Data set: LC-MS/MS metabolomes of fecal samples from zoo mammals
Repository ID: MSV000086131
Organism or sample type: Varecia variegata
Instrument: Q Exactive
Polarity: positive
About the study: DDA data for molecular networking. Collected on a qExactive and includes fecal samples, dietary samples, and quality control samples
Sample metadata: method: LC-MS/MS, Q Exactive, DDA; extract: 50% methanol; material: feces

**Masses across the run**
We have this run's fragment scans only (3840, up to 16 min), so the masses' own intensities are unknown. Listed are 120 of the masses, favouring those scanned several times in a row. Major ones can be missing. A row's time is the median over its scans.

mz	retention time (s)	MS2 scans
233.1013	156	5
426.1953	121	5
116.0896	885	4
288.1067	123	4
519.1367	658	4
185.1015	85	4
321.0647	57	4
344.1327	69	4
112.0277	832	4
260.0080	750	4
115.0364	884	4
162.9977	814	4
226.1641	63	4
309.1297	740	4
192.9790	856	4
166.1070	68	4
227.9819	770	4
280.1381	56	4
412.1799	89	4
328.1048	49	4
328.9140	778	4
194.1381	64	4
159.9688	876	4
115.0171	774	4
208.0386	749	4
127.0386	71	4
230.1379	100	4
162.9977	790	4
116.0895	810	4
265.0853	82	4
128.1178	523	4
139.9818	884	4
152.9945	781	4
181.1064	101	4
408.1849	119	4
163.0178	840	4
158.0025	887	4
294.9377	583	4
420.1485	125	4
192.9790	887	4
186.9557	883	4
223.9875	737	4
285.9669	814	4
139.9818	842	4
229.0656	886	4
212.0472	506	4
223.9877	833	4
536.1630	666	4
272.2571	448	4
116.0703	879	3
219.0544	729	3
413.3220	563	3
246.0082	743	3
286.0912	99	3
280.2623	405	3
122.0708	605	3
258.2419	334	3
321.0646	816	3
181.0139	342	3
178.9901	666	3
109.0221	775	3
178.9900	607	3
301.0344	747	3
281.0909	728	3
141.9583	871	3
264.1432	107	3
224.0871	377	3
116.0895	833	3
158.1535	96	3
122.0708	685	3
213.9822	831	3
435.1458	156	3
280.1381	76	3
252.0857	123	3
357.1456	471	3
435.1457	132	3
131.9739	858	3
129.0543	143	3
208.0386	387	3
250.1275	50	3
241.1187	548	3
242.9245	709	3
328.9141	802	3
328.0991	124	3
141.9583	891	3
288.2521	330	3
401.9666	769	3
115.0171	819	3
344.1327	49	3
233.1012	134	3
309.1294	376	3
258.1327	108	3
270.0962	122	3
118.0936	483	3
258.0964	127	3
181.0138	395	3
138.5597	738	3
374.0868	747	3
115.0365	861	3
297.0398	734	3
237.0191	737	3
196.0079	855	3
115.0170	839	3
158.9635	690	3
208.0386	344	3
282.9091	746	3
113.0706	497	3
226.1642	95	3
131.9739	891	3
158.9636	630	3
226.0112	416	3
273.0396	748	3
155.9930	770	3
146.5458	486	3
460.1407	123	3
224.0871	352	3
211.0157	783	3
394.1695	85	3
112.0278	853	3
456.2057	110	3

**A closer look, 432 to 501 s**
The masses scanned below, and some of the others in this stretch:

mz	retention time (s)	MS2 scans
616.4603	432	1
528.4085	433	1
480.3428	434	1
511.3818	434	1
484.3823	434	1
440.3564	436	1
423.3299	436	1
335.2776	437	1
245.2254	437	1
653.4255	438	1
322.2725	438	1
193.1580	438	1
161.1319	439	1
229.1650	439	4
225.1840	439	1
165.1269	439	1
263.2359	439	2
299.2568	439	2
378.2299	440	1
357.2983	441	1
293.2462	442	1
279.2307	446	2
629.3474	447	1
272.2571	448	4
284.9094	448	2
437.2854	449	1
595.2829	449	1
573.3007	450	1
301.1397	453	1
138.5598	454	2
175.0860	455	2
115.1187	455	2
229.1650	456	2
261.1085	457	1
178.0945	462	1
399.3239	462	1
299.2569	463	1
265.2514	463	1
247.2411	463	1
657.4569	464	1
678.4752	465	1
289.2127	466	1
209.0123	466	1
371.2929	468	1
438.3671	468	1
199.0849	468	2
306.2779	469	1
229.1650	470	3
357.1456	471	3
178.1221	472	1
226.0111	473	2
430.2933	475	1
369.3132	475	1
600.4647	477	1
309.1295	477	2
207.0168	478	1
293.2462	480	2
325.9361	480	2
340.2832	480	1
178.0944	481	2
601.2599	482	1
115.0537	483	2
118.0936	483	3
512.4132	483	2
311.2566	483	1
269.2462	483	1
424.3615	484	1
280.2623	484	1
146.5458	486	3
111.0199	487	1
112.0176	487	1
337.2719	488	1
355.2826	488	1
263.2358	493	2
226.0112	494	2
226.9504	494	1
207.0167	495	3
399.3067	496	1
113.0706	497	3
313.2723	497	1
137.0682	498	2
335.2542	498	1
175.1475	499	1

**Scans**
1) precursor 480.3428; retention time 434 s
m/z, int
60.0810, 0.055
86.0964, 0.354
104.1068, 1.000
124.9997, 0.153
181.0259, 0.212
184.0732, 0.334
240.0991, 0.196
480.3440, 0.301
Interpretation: Composition C24H51NO6P+; not identified further. Likely class: Glycerophospholipids.

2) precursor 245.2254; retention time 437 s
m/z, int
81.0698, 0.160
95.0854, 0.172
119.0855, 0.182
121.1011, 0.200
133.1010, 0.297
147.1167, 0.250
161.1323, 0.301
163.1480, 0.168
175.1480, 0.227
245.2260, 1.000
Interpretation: Composition C18H29+; not identified further.

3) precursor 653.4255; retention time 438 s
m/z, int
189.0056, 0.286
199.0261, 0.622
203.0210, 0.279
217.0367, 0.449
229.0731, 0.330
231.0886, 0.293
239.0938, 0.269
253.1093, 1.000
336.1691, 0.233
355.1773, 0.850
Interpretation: Ranked ion formulas (unconfirmed): C35H62N2O7P+ 0.13.

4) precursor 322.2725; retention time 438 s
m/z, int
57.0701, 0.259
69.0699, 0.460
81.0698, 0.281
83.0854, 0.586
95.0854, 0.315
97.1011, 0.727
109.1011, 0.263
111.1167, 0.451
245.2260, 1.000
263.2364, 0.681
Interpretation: Composition C20H36NO2+; not identified further.

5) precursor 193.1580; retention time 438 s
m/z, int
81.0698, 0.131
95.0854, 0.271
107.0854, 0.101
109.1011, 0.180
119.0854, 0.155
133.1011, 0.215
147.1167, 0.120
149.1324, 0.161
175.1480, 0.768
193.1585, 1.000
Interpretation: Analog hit: 12-Hydroxy lauric acid | O=C(O)CCCCCCCCCCCO | [M+H-2H2O]+ | delta +12.0000 | +C. Ion formula C13H21O+. Treat the relationship as a lead only.

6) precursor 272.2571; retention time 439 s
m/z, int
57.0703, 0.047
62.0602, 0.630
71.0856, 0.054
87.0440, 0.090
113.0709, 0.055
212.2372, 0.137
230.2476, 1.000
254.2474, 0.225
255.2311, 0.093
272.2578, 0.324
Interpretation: Fragment formulas: 255.2311 C16H31O2+, 254.2474 C16H32NO+, 230.2476 C14H32NO+, 212.2372 C14H30N+, 87.0440 C4H7O2+, 62.0602 C2H8NO+. Lipid: NAE 14:0 (C16H33NO2, [M+H]+).

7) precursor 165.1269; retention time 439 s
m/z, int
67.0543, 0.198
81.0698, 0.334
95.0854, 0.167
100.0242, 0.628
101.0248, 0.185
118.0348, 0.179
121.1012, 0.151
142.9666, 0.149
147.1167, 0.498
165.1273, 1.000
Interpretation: Precursor loses H2O to 147.1167. Ion formula probably C11H17O+. May be an in-source fragment.

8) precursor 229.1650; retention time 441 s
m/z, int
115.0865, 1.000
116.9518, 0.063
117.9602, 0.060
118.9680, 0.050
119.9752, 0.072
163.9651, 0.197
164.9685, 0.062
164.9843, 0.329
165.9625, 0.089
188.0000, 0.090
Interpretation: Composition C10H21N4O2+; not identified further.

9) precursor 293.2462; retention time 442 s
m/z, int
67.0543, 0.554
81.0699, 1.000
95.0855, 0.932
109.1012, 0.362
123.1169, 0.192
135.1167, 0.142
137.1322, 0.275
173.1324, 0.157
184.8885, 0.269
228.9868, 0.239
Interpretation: Fragments: 109.1012 C8H13+, 95.0855 C7H11+, 81.0699 C6H9+, 67.0543 C5H7+. Likely the lipid FA 18:3 methyl ester (C19H32O2, [M+H]+).

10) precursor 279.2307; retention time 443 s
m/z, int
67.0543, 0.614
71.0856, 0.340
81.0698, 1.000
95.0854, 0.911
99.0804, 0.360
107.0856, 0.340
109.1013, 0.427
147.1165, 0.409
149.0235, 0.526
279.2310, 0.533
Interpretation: Peaks explained: 95.0854 C7H11+, 81.0698 C6H9+. Composition C18H31O2+; not identified further.

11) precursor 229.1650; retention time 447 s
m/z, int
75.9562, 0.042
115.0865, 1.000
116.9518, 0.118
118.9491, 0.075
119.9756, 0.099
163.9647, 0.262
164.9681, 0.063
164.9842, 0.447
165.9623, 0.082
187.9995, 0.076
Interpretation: Composition C10H21N4O2+; not identified further.

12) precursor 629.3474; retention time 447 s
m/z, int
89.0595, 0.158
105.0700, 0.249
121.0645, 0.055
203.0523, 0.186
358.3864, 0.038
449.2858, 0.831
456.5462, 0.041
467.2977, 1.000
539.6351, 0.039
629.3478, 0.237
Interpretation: Precursor loses C6H10O5 to 467.2977, C6H12O6 to 449.2858. C30H54NaO12+; most likely C30H54O12 as [M+Na]+. No structure assigned.
Structure candidates for C30H54O12 [M+Na]+, most likely first: CCCCCCCCC=CCCCCCCCC(=O)OCC1OC(CO)(OC2OC(CO)C(O)C(O)C2O)C(O)C1O (13%) | CCCCCCCCC=CCCCCCCCC(=O)OCC1OC(OC2(CO)OC(CO)C(O)C2O)C(O)C(O)C1O (9%) | CCCCCCCCC=CCCCCCCCC(=O)OCC1OC(OC2OC(CO)C(O)C(O)C2O)C(O)C(O)C1O (6%) | CCCCCCCCC=CCCCCCCCC(=O)OCC1(OC2OC(CO)C(O)C(O)C2O)OC(CO)C(O)C1O (6%) | other (66%)

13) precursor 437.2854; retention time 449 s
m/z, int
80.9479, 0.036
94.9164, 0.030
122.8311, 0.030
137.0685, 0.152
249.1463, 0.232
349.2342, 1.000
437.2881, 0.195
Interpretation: Not annotated.

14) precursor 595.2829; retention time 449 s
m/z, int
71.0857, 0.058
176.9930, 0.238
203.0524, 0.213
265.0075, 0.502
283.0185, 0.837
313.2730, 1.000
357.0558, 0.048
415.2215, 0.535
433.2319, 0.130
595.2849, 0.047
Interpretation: Precursor loses C6H10O5 to 433.2319, C6H12O6 to 415.2215. Assigned ions: 415.2215 C19H37NaO6P+, 313.2730 C19H37O3+, 283.0185 C6H13NaO9P+, 265.0075 C6H11NaO8P+. Likely the lipid LPI 16:0 (C25H49O12P, [M+Na]+).

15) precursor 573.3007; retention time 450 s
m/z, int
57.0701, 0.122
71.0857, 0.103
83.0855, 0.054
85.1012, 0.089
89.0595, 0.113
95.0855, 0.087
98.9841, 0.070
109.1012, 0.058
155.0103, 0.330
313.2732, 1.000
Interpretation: Appears at about the same time as scan 14, and together they fit one molecule, C25H49O12P, as [M+Na]+ there and [M+H]+ here. Likely the lipid LPI 16:0 (C25H49O12P, [M+H]+).

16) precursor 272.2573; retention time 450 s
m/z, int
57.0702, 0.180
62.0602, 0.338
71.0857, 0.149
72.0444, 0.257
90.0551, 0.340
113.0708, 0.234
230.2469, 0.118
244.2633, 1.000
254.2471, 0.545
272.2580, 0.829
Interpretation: Composition C16H34NO2+; not identified further.

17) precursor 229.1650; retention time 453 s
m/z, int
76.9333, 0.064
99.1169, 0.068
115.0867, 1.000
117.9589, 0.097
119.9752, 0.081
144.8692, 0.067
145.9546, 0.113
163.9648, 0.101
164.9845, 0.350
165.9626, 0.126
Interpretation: Composition C10H21N4O2+; not identified further.

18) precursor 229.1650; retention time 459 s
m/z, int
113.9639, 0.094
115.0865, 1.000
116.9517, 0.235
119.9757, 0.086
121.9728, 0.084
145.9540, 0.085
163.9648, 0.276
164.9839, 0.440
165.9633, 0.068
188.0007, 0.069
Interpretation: Composition C10H21N4O2+; not identified further.

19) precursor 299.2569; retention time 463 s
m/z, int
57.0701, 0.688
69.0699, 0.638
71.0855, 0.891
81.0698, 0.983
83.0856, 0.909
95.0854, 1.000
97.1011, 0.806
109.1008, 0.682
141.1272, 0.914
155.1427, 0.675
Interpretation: Fragment formulas: 141.1272 C9H17O+, 95.0854 C7H11+, 83.0856 C6H11+, 81.0698 C6H9+. Composition C18H35O3+; not identified further.

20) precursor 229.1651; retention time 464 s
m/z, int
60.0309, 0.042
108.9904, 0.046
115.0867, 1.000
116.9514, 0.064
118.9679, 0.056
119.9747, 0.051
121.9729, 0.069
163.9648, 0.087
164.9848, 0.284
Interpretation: Composition C10H21N4O2+; not identified further.

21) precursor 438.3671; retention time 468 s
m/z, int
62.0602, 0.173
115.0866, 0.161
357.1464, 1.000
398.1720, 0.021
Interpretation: By mass alone: 115.0866 C5H11N2O+, 62.0602 C2H8NO+.

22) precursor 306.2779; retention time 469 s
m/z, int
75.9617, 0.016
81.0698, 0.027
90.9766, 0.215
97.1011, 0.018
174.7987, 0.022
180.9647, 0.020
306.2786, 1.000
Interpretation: Ion formula probably C20H36NO+.

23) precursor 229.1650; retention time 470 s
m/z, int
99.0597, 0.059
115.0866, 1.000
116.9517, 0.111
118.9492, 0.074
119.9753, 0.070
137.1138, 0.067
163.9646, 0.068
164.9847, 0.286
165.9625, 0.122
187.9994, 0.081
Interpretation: Composition C10H21N4O2+; not identified further.

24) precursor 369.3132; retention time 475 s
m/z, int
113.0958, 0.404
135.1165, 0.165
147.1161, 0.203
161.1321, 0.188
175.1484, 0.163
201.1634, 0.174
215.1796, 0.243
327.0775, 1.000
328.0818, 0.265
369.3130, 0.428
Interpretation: Composition C26H41O+; not identified further. Likely class: Steroids and steroid derivatives.

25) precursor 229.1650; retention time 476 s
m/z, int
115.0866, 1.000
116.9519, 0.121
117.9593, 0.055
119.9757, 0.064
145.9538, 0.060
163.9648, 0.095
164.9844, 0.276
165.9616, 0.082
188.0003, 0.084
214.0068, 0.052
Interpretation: Composition C10H21N4O2+; not identified further.

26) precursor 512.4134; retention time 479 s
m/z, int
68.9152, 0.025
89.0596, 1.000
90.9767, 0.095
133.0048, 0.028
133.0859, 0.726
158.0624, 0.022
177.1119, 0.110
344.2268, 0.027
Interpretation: Assigned ions: 133.0859 C6H13O3+, 89.0596 C4H9O2+. C26H58NO8+; most likely C26H54O8 as [M+NH4]+. No structure assigned. Likely class: Organooxygen compounds.

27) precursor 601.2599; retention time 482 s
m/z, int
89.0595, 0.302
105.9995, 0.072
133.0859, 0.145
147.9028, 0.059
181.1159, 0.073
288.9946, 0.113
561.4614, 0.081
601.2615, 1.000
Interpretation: Fragments: 133.0859 C6H13O3+, 89.0595 C4H9O2+. Ion formula probably C30H42NaO11+.

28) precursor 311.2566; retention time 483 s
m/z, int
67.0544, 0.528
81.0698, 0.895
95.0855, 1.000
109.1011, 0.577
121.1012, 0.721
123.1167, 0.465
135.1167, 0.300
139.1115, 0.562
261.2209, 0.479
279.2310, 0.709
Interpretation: Composition C19H35O3+; not identified further.

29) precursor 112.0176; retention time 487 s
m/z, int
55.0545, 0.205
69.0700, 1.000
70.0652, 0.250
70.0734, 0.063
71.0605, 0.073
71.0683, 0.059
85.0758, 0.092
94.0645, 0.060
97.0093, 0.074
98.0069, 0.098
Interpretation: No annotation.

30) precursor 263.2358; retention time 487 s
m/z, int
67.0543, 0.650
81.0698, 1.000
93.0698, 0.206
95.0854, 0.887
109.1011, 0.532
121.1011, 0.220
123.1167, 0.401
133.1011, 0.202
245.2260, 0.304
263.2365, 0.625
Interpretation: Composition C18H31O+; not identified further. Likely class: Fatty Acyls.

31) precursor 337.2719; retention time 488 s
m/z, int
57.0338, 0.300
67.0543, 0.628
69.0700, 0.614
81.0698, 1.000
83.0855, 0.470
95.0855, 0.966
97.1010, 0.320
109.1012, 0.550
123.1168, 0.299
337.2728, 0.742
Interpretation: Lipid MG 18:2 (C21H38O4, [M+H-H2O]+); chains and positions are not fixed.

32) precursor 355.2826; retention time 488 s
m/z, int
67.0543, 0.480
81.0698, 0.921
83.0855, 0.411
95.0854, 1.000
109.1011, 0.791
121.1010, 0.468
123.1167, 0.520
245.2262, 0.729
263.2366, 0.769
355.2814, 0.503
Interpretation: Elutes with scan 31, and the two masses fit one molecule, C21H38O4, as [M+H-H2O]+ there and [M+H]+ here. Lipid MG 18:2 (C21H38O4, [M+H]+), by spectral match. The chain is known only by its carbons and double bonds. Belongs to monoacylglycerol.

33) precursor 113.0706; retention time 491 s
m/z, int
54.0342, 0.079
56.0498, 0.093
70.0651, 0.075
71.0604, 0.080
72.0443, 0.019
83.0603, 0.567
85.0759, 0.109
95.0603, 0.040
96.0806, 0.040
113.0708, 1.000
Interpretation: Composition C5H9N2O+; not identified further.

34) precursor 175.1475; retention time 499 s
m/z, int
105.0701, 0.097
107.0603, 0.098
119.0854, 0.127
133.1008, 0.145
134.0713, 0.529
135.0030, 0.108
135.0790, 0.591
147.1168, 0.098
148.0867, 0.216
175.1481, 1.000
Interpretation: Precursor loses C2H4 to 147.1168, C3H6 to 133.1008, C4H8 to 119.0854. Ion formula probably C13H19+. May be an in-source fragment.

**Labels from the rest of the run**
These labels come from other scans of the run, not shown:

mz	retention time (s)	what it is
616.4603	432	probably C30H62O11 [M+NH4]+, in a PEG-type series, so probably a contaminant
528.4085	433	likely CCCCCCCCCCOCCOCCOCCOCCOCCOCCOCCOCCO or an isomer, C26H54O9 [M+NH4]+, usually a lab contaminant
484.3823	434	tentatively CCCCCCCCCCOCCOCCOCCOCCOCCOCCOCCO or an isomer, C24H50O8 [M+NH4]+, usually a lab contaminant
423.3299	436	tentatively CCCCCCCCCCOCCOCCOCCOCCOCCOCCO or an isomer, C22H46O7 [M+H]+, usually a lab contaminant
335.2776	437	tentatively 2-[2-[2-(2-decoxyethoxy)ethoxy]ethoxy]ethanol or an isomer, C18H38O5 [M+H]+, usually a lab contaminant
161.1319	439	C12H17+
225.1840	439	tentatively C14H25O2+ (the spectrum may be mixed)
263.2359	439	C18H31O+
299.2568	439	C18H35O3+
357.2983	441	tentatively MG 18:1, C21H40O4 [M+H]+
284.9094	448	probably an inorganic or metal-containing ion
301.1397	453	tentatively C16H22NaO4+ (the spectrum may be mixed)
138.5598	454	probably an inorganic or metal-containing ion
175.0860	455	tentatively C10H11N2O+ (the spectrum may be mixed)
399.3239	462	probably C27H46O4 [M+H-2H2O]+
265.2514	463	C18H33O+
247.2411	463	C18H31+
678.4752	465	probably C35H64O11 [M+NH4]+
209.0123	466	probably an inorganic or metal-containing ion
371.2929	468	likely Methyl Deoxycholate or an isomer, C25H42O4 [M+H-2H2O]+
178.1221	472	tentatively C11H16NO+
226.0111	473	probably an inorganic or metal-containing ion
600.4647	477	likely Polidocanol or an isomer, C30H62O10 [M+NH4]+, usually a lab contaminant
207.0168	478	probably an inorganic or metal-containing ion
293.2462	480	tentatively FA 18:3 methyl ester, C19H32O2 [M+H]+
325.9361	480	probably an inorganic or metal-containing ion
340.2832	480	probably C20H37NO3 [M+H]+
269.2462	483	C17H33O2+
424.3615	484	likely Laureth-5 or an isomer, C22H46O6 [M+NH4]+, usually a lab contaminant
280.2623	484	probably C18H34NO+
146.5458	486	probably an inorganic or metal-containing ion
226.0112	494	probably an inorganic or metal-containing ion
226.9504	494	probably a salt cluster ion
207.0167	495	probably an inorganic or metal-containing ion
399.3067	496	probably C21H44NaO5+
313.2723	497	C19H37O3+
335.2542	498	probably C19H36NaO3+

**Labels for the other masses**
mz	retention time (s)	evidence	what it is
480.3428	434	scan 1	C24H51NO6P+
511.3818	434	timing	probably [M+H]+ of the molecule that gives 528.4085 (likely CCCCCCCCCCOCCOCCOCCOCCOCCOCCOCCOCCO or an isomer), usually a lab contaminant
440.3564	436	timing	probably [M+NH4]+ of the molecule that gives 423.3299 (tentatively CCCCCCCCCCOCCOCCOCCOCCOCCOCCO or an isomer), usually a lab contaminant
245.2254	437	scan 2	C18H29+
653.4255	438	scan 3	unknown
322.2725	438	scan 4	C20H36NO2+
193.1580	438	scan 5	C13H21O+
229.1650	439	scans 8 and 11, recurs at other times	C10H21N4O2+ (perhaps background, or a peak's tail)
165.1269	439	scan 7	tentatively C11H17O+
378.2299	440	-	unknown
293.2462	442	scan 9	likely FA 18:3 methyl ester, C19H32O2 [M+H]+
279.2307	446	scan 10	C18H31O2+
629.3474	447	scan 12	probably C30H54O12 [M+Na]+
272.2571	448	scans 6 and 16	NAE 14:0, C16H33NO2 [M+H]+
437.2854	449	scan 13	unknown
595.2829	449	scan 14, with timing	probably [M+Na]+ of the molecule that gives 573.3007 (likely LPI 16:0)
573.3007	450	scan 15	likely LPI 16:0, C25H49O12P [M+H]+
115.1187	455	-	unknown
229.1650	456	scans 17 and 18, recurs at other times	C10H21N4O2+ (perhaps background, or a peak's tail)
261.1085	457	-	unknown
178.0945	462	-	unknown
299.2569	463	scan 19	C18H35O3+
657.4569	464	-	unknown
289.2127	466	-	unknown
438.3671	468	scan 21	unknown
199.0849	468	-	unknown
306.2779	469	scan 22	tentatively C20H36NO+
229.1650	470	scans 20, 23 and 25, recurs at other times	C10H21N4O2+ (perhaps background, or a peak's tail)
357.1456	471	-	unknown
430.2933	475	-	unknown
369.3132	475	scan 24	C26H41O+
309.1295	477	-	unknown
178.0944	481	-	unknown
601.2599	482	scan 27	tentatively C30H42NaO11+
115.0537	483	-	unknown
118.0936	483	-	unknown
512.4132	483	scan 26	probably C26H54O8 [M+NH4]+
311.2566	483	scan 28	C19H35O3+
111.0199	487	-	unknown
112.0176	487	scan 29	unknown
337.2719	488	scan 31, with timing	probably [M+H-H2O]+ of the molecule that gives 355.2826 (putatively MG 18:2)
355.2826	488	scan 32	putatively MG 18:2, C21H38O4 [M+H]+
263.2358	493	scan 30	C18H31O+
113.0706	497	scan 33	C5H9N2O+
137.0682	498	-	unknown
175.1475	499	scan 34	tentatively C13H19+

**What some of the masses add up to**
- At 433 s, 2 masses probably come from one molecule, likely CCCCCCCCCCOCCOCCOCCOCCOCCOCCOCCOCCO or an isomer (C26H54O9), usually a lab contaminant: 528.4085 [M+NH4]+ and 511.3818 [M+H]+.
- At 436 s, 2 masses probably come from one molecule, tentatively CCCCCCCCCCOCCOCCOCCOCCOCCOCCO or an isomer (C22H46O7), usually a lab contaminant: 423.3299 [M+H]+ and 440.3564 [M+NH4]+.
- At 450 s, 2 masses probably come from one molecule, likely LPI 16:0 (C25H49O12P): 573.3007 [M+H]+ and 595.2829 [M+Na]+.
- At 488 s, 2 masses probably come from one molecule, putatively MG 18:2 (C21H38O4): 355.2826 [M+H]+ and 337.2719 [M+H-H2O]+.